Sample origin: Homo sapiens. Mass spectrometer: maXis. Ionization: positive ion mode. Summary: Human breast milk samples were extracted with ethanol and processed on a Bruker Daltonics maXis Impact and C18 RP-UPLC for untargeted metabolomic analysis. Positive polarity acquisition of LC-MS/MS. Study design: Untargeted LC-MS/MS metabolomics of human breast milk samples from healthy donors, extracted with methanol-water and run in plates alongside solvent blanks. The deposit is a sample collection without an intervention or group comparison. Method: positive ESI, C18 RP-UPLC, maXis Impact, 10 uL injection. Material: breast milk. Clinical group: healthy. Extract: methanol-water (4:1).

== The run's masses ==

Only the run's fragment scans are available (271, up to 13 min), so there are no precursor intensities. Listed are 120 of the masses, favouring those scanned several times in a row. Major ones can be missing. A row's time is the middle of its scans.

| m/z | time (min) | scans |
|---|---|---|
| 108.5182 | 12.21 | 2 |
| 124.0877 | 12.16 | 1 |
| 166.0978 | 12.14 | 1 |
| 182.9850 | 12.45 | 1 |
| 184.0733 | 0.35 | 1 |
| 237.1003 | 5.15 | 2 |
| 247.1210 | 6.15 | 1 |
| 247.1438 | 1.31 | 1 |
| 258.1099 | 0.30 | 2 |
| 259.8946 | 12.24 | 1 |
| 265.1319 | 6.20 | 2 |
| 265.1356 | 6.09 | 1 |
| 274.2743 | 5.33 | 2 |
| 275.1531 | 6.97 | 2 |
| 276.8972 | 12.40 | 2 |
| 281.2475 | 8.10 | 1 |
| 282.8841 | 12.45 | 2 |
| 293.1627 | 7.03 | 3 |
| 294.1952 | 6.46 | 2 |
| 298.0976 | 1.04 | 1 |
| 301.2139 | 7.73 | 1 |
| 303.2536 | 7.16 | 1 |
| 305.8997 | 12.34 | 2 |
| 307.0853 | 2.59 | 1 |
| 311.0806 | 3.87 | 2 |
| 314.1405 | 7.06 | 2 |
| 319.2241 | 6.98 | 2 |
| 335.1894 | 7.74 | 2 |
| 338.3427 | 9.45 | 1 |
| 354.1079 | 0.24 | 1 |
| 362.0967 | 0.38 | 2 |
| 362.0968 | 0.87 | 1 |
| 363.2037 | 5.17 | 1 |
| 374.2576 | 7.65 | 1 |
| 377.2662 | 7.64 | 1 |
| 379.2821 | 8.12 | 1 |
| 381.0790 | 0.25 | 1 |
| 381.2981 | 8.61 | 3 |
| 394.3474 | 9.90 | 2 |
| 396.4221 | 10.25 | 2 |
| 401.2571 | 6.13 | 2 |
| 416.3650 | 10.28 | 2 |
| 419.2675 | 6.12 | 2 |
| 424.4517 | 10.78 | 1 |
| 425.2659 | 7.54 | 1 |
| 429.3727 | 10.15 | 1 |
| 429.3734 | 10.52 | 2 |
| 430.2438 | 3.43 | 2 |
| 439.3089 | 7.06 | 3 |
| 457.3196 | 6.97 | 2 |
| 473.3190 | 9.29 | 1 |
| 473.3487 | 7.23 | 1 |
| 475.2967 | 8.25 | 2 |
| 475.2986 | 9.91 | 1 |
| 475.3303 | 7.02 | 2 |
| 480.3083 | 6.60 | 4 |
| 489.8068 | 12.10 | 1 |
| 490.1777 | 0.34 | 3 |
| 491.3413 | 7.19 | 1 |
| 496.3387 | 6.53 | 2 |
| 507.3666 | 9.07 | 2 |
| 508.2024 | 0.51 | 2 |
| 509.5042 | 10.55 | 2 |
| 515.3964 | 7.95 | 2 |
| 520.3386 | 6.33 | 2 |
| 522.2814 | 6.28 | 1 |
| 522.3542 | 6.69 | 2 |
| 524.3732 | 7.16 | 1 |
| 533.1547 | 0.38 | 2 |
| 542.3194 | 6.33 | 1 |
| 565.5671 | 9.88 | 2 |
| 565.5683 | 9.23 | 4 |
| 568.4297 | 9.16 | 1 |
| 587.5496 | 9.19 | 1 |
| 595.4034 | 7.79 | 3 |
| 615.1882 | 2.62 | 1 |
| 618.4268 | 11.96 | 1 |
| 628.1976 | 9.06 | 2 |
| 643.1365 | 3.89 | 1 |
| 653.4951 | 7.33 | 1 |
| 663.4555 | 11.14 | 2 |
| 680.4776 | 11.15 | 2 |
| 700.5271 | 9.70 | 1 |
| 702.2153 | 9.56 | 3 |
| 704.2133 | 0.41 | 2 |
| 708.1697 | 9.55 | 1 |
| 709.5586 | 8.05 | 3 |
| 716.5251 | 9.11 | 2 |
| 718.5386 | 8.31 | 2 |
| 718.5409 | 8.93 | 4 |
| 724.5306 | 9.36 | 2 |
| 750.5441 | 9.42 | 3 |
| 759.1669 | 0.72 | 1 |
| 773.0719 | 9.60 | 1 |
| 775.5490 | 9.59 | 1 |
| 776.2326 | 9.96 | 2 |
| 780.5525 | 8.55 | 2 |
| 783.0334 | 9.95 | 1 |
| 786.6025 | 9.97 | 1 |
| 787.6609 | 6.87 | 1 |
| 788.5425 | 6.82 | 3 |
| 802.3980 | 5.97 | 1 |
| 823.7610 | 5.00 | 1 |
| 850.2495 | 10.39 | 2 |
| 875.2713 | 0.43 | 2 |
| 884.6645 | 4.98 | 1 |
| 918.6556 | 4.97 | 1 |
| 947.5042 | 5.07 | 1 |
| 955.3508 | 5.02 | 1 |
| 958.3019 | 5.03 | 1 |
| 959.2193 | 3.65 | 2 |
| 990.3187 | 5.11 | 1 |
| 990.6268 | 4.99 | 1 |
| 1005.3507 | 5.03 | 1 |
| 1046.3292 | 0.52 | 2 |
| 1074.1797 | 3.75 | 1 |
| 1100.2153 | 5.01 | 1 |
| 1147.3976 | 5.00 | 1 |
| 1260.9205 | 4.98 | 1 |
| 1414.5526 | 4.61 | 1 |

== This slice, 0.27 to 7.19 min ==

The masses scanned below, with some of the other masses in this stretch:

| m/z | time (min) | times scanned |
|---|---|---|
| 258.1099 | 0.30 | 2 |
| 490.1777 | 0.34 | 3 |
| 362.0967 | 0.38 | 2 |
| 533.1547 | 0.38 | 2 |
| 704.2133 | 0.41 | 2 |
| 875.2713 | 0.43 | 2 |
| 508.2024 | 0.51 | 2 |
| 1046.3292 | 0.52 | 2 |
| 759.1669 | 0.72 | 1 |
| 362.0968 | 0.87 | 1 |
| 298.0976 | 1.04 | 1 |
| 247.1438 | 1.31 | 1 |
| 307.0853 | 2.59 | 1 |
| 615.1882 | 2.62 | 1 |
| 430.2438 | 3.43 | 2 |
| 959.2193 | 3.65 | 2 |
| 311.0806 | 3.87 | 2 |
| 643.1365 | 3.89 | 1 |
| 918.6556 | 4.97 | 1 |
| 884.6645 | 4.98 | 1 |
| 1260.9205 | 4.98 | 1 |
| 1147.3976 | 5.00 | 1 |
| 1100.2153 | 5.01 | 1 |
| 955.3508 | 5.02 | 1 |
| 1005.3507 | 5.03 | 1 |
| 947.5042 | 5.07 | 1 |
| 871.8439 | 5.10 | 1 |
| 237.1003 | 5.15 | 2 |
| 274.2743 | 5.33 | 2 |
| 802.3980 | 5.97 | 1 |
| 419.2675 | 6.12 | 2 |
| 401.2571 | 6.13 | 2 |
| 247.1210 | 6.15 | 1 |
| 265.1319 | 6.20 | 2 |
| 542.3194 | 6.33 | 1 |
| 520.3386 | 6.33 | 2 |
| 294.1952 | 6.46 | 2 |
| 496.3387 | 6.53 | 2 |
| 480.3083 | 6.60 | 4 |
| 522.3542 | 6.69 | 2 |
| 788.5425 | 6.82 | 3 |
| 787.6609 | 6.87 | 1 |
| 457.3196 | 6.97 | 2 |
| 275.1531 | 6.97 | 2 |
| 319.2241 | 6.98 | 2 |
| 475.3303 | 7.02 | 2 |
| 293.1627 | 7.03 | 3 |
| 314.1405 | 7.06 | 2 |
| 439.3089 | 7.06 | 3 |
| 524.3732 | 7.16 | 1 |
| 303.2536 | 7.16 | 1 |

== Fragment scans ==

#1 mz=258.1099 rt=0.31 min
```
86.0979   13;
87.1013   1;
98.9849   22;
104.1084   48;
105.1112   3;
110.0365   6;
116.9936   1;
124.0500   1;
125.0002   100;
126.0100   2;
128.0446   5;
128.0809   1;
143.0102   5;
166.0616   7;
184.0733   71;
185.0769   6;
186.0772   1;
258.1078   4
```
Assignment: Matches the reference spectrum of Glycero-3-phosphocholine. Formula C8H20NO6P, ion [M+H]+, structure C[N+](C)(C)CCOP(=O)([O-])OCC(O)CO.
Peaks:
98.9849: H4O4P+
125.0002: C2H6O4P+
184.0733: C5H15NO4P+ phosphocholine head group
258.1078: precursor

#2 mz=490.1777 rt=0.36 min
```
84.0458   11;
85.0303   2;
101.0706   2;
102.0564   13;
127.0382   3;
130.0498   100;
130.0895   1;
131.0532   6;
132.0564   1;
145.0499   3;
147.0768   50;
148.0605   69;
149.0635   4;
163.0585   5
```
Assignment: Reads as magnesium adduct ion (MgC17H30N4O11+).

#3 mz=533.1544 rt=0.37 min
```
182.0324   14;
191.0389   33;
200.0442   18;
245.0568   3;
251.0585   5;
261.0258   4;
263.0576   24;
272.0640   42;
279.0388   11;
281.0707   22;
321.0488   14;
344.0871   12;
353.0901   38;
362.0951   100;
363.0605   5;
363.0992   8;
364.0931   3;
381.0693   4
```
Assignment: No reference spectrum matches. Candidate ion formulas, none certain: C20H29N4O11S+ 0.15. Mass differences fit C6H12O6 to 353.0901.

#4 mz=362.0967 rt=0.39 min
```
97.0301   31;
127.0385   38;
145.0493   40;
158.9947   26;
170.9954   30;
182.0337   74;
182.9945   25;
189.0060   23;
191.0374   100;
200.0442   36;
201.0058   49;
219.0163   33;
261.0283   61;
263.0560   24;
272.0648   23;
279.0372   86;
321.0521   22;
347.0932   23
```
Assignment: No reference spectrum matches. No formula scored well. Mass differences fit C6H10O5 to 200.0442, C6H12O6 to 182.0337.

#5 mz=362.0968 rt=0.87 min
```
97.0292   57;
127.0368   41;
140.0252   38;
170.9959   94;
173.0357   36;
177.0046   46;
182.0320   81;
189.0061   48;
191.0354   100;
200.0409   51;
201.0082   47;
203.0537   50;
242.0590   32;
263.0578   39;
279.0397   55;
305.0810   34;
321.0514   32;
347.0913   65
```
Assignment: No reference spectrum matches. No formula scored well. Low-mass fragments fit 97.0292 C5H5O2+.

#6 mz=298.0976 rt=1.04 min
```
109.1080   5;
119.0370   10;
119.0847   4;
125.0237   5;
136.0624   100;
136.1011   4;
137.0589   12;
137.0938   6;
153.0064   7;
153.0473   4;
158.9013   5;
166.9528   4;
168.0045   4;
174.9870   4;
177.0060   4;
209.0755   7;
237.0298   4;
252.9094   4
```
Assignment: Tentatively 5'-methylthioadenosine, CSCC1OC(n2cnc3c(N)ncnc32)C(O)C1O or a related isomer (C11H15N5O3S, [M+H]+). Class: 5'-deoxyribonucleosides. This scan alone may not settle the call.
Structure candidates for C11H15N5O3S [M+H]+, most likely first:
5'-methylthioadenosine, CSCC1OC(n2cnc3c(N)ncnc32)C(O)C1O: 0.30
CSC1C(O)C(CO)OC1n1cnc2c(N)ncnc21: 0.03
other: 0.67
Peaks:
119.0370: C7H5NO+•
125.0237: C6H5O3+
136.0624: C5H6N5+
137.0589: C6H7N3O+•
209.0755: C10H13N2OS+ (loss of CH3N3O2)

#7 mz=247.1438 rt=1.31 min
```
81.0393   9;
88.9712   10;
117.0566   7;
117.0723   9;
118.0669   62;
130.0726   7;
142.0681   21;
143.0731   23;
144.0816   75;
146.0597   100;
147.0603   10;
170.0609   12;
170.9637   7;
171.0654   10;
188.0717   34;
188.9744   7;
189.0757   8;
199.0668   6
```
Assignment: The ion is C14H19N2O2+. This scan alone may not settle the call.
Peaks:
143.0731: C10H9N+•
144.0816: C10H10N+
146.0597: C9H8NO+
170.0609: C11H8NO+
188.0717: C11H10NO2+ (loss of C3H9N)

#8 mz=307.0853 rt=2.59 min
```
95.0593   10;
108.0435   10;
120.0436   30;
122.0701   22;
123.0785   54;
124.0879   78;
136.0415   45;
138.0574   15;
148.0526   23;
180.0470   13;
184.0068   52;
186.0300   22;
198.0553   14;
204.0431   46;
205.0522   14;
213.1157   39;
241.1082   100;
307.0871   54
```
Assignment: [M+H]+ of C13H14N4O3S, probably Cc1cc(C)nc(NS(=O)(=O)c2ccc(NC=O)cc2)n1.
Structure candidates for C13H14N4O3S [M+H]+, most likely first:
Cc1cc(C)nc(NS(=O)(=O)c2ccc(NC=O)cc2)n1: 0.70
other: 0.30
Peaks:
108.0435: C4H4N4+•
120.0436: C5H4N4+•
123.0785: C6H9N3+•
124.0879: C6H10N3+ (*Nc1nc(C)cc(C)n1)
148.0526: C9H8O2+•
180.0470: C7H8N4S+•
184.0068: C7H6NO3S+ (*S(=O)(=O)c1ccc(NC=O)cc1)
198.0553: C12H8NO2+
241.1082: C13H13N4O+ (loss of H2O2S)
307.0871: precursor

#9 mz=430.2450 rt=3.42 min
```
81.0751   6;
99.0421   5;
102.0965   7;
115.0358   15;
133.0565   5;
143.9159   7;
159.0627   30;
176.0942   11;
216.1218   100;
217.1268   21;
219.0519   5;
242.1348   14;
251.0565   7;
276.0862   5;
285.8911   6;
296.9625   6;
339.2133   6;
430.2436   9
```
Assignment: Ion formula probably C21H36NO8+. This scan alone may not settle the call.

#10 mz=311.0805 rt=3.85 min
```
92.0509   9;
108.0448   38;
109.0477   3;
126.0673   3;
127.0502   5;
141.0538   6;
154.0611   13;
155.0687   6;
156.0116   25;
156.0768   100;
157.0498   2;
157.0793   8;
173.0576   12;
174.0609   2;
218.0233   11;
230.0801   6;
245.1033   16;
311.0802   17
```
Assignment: [M+H]+ of C12H14N4O4S, probably Sulfadimethoxine, COc1cc(NS(=O)(=O)c2ccc(N)cc2)nc(OC)n1.
Structure candidates for C12H14N4O4S [M+H]+, most likely first:
Sulfadimethoxine, COc1cc(NS(=O)(=O)c2ccc(N)cc2)nc(OC)n1: 0.78
sulphamoprine, COc1cc(OC)nc(NS(=O)(=O)c2ccc(N)cc2)n1: 0.09
Sulfadoxine, COc1ncnc(NS(=O)(=O)c2ccc(N)cc2)c1OC: 0.05
other: 0.08
Peaks:
108.0448: C6H6NO+
127.0502: C5H7N2O2+
154.0611: C6H8N3O2+ (*Nc1cc(OC)nc(OC)n1)
156.0116: C6H6NO2S+ (*S(=O)(=O)c1ccc(N)cc1)
156.0768: C6H10N3O2+ (*Nc1cc(OC)nc(OC)n1)
218.0233: C6H8N3O4S+ (*S(=O)(=O)Nc1cc(OC)nc(OC)n1)
245.1033: C12H13N4O2+ (loss of H2O2S)
311.0802: precursor

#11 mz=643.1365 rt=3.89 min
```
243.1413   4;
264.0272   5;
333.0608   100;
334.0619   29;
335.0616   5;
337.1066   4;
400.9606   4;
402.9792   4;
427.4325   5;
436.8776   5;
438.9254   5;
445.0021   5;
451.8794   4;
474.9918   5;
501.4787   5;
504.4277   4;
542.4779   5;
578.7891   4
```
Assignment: Comes out with scan 10, and together they fit one molecule, C12H14N4O4S, as [M+H]+ there and [2M+Na]+ here. That would make the ion C24H28N8NaO8S2+.

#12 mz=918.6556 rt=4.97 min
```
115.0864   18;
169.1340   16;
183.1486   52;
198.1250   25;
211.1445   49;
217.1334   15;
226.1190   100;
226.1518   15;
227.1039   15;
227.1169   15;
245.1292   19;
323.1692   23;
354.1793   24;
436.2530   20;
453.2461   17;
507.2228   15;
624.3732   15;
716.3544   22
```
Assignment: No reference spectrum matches. No formula scored well. Low-mass fragments fit 169.1340 C9H17N2O+, 115.0864 C5H11N2O+.

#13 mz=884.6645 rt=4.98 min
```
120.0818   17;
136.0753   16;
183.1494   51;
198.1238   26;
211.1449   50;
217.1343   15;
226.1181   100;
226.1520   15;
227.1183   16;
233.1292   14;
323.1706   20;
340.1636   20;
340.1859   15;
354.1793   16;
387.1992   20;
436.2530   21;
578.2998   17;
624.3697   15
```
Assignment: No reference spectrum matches. No formula scored well. Low-mass fragments fit 120.0818 C8H10N+. Often a marker: 120.0818 (phenylalanine immonium); isomers are possible.

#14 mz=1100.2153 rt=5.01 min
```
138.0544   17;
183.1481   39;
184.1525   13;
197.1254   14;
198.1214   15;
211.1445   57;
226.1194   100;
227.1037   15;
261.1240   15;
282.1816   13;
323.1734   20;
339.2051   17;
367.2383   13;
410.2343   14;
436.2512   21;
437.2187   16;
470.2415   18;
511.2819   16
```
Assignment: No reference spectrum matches. No formula scored well.

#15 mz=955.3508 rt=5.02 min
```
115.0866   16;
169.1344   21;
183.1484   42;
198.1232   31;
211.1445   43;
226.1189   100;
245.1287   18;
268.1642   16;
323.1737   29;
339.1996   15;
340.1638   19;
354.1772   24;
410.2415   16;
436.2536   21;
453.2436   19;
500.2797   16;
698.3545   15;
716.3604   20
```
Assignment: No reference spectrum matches. No formula scored well. Low-mass fragments fit 169.1344 C9H17N2O+, 115.0866 C5H11N2O+.

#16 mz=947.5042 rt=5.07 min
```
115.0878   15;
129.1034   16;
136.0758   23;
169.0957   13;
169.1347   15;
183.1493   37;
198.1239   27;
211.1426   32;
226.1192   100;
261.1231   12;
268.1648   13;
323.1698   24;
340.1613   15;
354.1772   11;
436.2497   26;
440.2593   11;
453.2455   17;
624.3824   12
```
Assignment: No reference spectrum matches. No formula scored well. Low-mass fragments fit 169.1347 C9H17N2O+.

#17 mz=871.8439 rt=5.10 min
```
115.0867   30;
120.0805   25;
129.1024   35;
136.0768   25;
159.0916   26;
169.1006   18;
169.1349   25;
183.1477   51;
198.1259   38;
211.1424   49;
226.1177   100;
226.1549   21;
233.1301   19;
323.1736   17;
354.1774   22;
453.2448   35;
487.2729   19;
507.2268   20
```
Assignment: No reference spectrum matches. No formula scored well. Low-mass fragments fit 159.0916 C10H11N2+, 136.0768 C8H10NO+, 120.0805 C8H10N+, 115.0867 C5H11N2O+. Often a marker: 159.0916 (tryptophan immonium), 136.0768 (tyrosine immonium), 120.0805 (phenylalanine immonium); isomers are possible.

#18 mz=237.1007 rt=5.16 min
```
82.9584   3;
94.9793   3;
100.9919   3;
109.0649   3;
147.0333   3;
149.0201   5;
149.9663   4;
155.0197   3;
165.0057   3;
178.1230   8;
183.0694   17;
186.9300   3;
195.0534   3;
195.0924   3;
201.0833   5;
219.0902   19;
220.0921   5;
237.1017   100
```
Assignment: Ion formula probably C15H13N2O+. This scan alone may not settle the call.

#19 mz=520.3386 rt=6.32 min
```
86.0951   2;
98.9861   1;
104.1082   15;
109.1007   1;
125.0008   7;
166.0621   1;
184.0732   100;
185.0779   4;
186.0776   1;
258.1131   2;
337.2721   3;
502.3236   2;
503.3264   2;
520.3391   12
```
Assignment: [M+H]+ of LPC 18:2, C26H50NO7P (rule-based lipid annotation).
Peaks:
104.1082: C5H14NO+
125.0008: C2H6O4P+
184.0732: C5H15NO4P+
520.3391: precursor

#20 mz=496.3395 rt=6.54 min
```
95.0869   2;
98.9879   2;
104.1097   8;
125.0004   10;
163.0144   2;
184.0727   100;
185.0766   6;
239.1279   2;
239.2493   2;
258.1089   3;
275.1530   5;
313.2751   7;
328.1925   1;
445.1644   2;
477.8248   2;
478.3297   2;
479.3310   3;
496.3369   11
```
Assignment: The ion is C24H51NO7P+.
Peaks:
125.0004: C2H6O4P+
184.0727: C5H15NO4P+
313.2751: C19H37O3+
496.3369: precursor

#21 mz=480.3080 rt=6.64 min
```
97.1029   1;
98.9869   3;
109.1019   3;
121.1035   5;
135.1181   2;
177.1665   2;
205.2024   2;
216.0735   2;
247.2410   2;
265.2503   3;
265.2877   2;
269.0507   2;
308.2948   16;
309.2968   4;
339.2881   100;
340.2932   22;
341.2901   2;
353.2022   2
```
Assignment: Fragments are those of a lysophosphatidylethanolamine. Mass fits LPE 18:1, C23H46NO7P, as [M+H]+. Double-bond position and branching are not determined.
Peaks:
308.2948: C20H38NO+

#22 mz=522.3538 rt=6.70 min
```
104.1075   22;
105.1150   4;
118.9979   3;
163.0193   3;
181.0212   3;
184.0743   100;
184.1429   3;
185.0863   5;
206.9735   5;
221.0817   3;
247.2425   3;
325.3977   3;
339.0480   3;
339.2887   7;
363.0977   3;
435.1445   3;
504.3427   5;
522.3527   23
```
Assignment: LPC 18:1, C26H52NO7P, [M+H]+; lysophosphatidylcholine by its class-specific fragments.
Peaks:
104.1075: C5H14NO+
184.0743: C5H15NO4P+
339.2887: C21H39O3+
522.3527: precursor

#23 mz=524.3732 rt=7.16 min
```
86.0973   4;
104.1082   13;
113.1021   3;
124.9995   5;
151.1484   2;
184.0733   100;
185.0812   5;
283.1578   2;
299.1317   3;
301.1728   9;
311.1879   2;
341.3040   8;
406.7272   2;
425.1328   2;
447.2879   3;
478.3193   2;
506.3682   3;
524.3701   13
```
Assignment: LPC 18:0, C26H54NO7P, [M+H]+; lysophosphatidylcholine by its class-specific fragments.
Peaks:
124.9995: C2H6O4P+
184.0733: C5H15NO4P+
185.0812: C9H13O4+
341.3040: C21H41O3+
524.3701: precursor

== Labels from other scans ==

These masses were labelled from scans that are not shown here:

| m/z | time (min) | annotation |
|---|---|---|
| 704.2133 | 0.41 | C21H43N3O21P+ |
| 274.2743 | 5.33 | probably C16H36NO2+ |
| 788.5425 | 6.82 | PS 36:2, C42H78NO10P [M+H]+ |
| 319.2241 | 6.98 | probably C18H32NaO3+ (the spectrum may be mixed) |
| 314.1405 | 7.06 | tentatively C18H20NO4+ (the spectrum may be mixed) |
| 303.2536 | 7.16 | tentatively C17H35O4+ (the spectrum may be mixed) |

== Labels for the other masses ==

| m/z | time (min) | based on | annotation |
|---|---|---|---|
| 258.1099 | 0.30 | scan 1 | putatively Glycero-3-phosphocholine, C8H20NO6P [M+H]+ |
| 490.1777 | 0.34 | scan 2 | probably a magnesium adduct ion |
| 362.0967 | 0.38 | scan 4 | not assigned |
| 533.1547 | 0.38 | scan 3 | not assigned |
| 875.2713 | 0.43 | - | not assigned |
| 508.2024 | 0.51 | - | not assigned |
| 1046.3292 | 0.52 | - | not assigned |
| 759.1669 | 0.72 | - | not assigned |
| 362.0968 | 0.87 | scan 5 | not assigned |
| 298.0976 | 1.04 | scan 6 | tentatively 5'-methylthioadenosine or an isomer, C11H15N5O3S [M+H]+ |
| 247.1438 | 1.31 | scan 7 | probably C14H19N2O2+ |
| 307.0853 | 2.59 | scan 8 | likely Cc1cc(C)nc(NS(=O)(=O)c2ccc(NC=O)cc2)n1, C13H14N4O3S [M+H]+ |
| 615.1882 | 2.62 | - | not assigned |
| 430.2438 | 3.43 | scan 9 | tentatively C21H36NO8+ |
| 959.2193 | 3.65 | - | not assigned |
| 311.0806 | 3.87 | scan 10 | likely Sulfadimethoxine, C12H14N4O4S [M+H]+, often an added standard |
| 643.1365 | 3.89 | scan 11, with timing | probably [2M+Na]+ of the molecule that gives 311.0806 (likely Sulfadimethoxine), often an added standard |
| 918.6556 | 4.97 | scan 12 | not assigned |
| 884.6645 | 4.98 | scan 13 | not assigned |
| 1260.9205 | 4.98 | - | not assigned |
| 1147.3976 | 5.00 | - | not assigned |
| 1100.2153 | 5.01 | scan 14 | not assigned |
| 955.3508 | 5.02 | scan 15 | not assigned |
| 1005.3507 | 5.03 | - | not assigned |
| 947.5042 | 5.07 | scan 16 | not assigned |
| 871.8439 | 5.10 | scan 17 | not assigned |
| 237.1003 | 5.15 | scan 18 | tentatively C15H13N2O+ |
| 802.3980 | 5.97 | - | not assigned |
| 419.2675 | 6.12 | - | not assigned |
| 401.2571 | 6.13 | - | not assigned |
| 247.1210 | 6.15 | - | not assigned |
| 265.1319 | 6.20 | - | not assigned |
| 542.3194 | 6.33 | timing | probably [M+Na]+ of the molecule that gives 520.3386 (LPC 18:2) |
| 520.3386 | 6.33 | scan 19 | LPC 18:2, C26H50NO7P [M+H]+ |
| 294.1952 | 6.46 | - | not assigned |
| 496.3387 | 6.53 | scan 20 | C24H51NO7P+ |
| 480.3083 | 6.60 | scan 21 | LPE 18:1, C23H46NO7P [M+H]+ |
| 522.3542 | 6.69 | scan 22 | LPC 18:1, C26H52NO7P [M+H]+ |
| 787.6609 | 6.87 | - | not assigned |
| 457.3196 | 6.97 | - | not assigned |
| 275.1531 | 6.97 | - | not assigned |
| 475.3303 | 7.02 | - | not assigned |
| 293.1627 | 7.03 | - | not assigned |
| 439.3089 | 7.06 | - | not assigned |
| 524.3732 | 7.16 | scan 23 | LPC 18:0, C26H54NO7P [M+H]+ |

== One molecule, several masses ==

- At 3.87 min, 2 masses probably come from one molecule, likely Sulfadimethoxine (C12H14N4O4S), often an added standard: 311.0806 [M+H]+ and 643.1365 [2M+Na]+.
- At 6.33 min, 2 masses probably come from one molecule, LPC 18:2 (C26H50NO7P): 520.3386 [M+H]+ and 542.3194 [M+Na]+.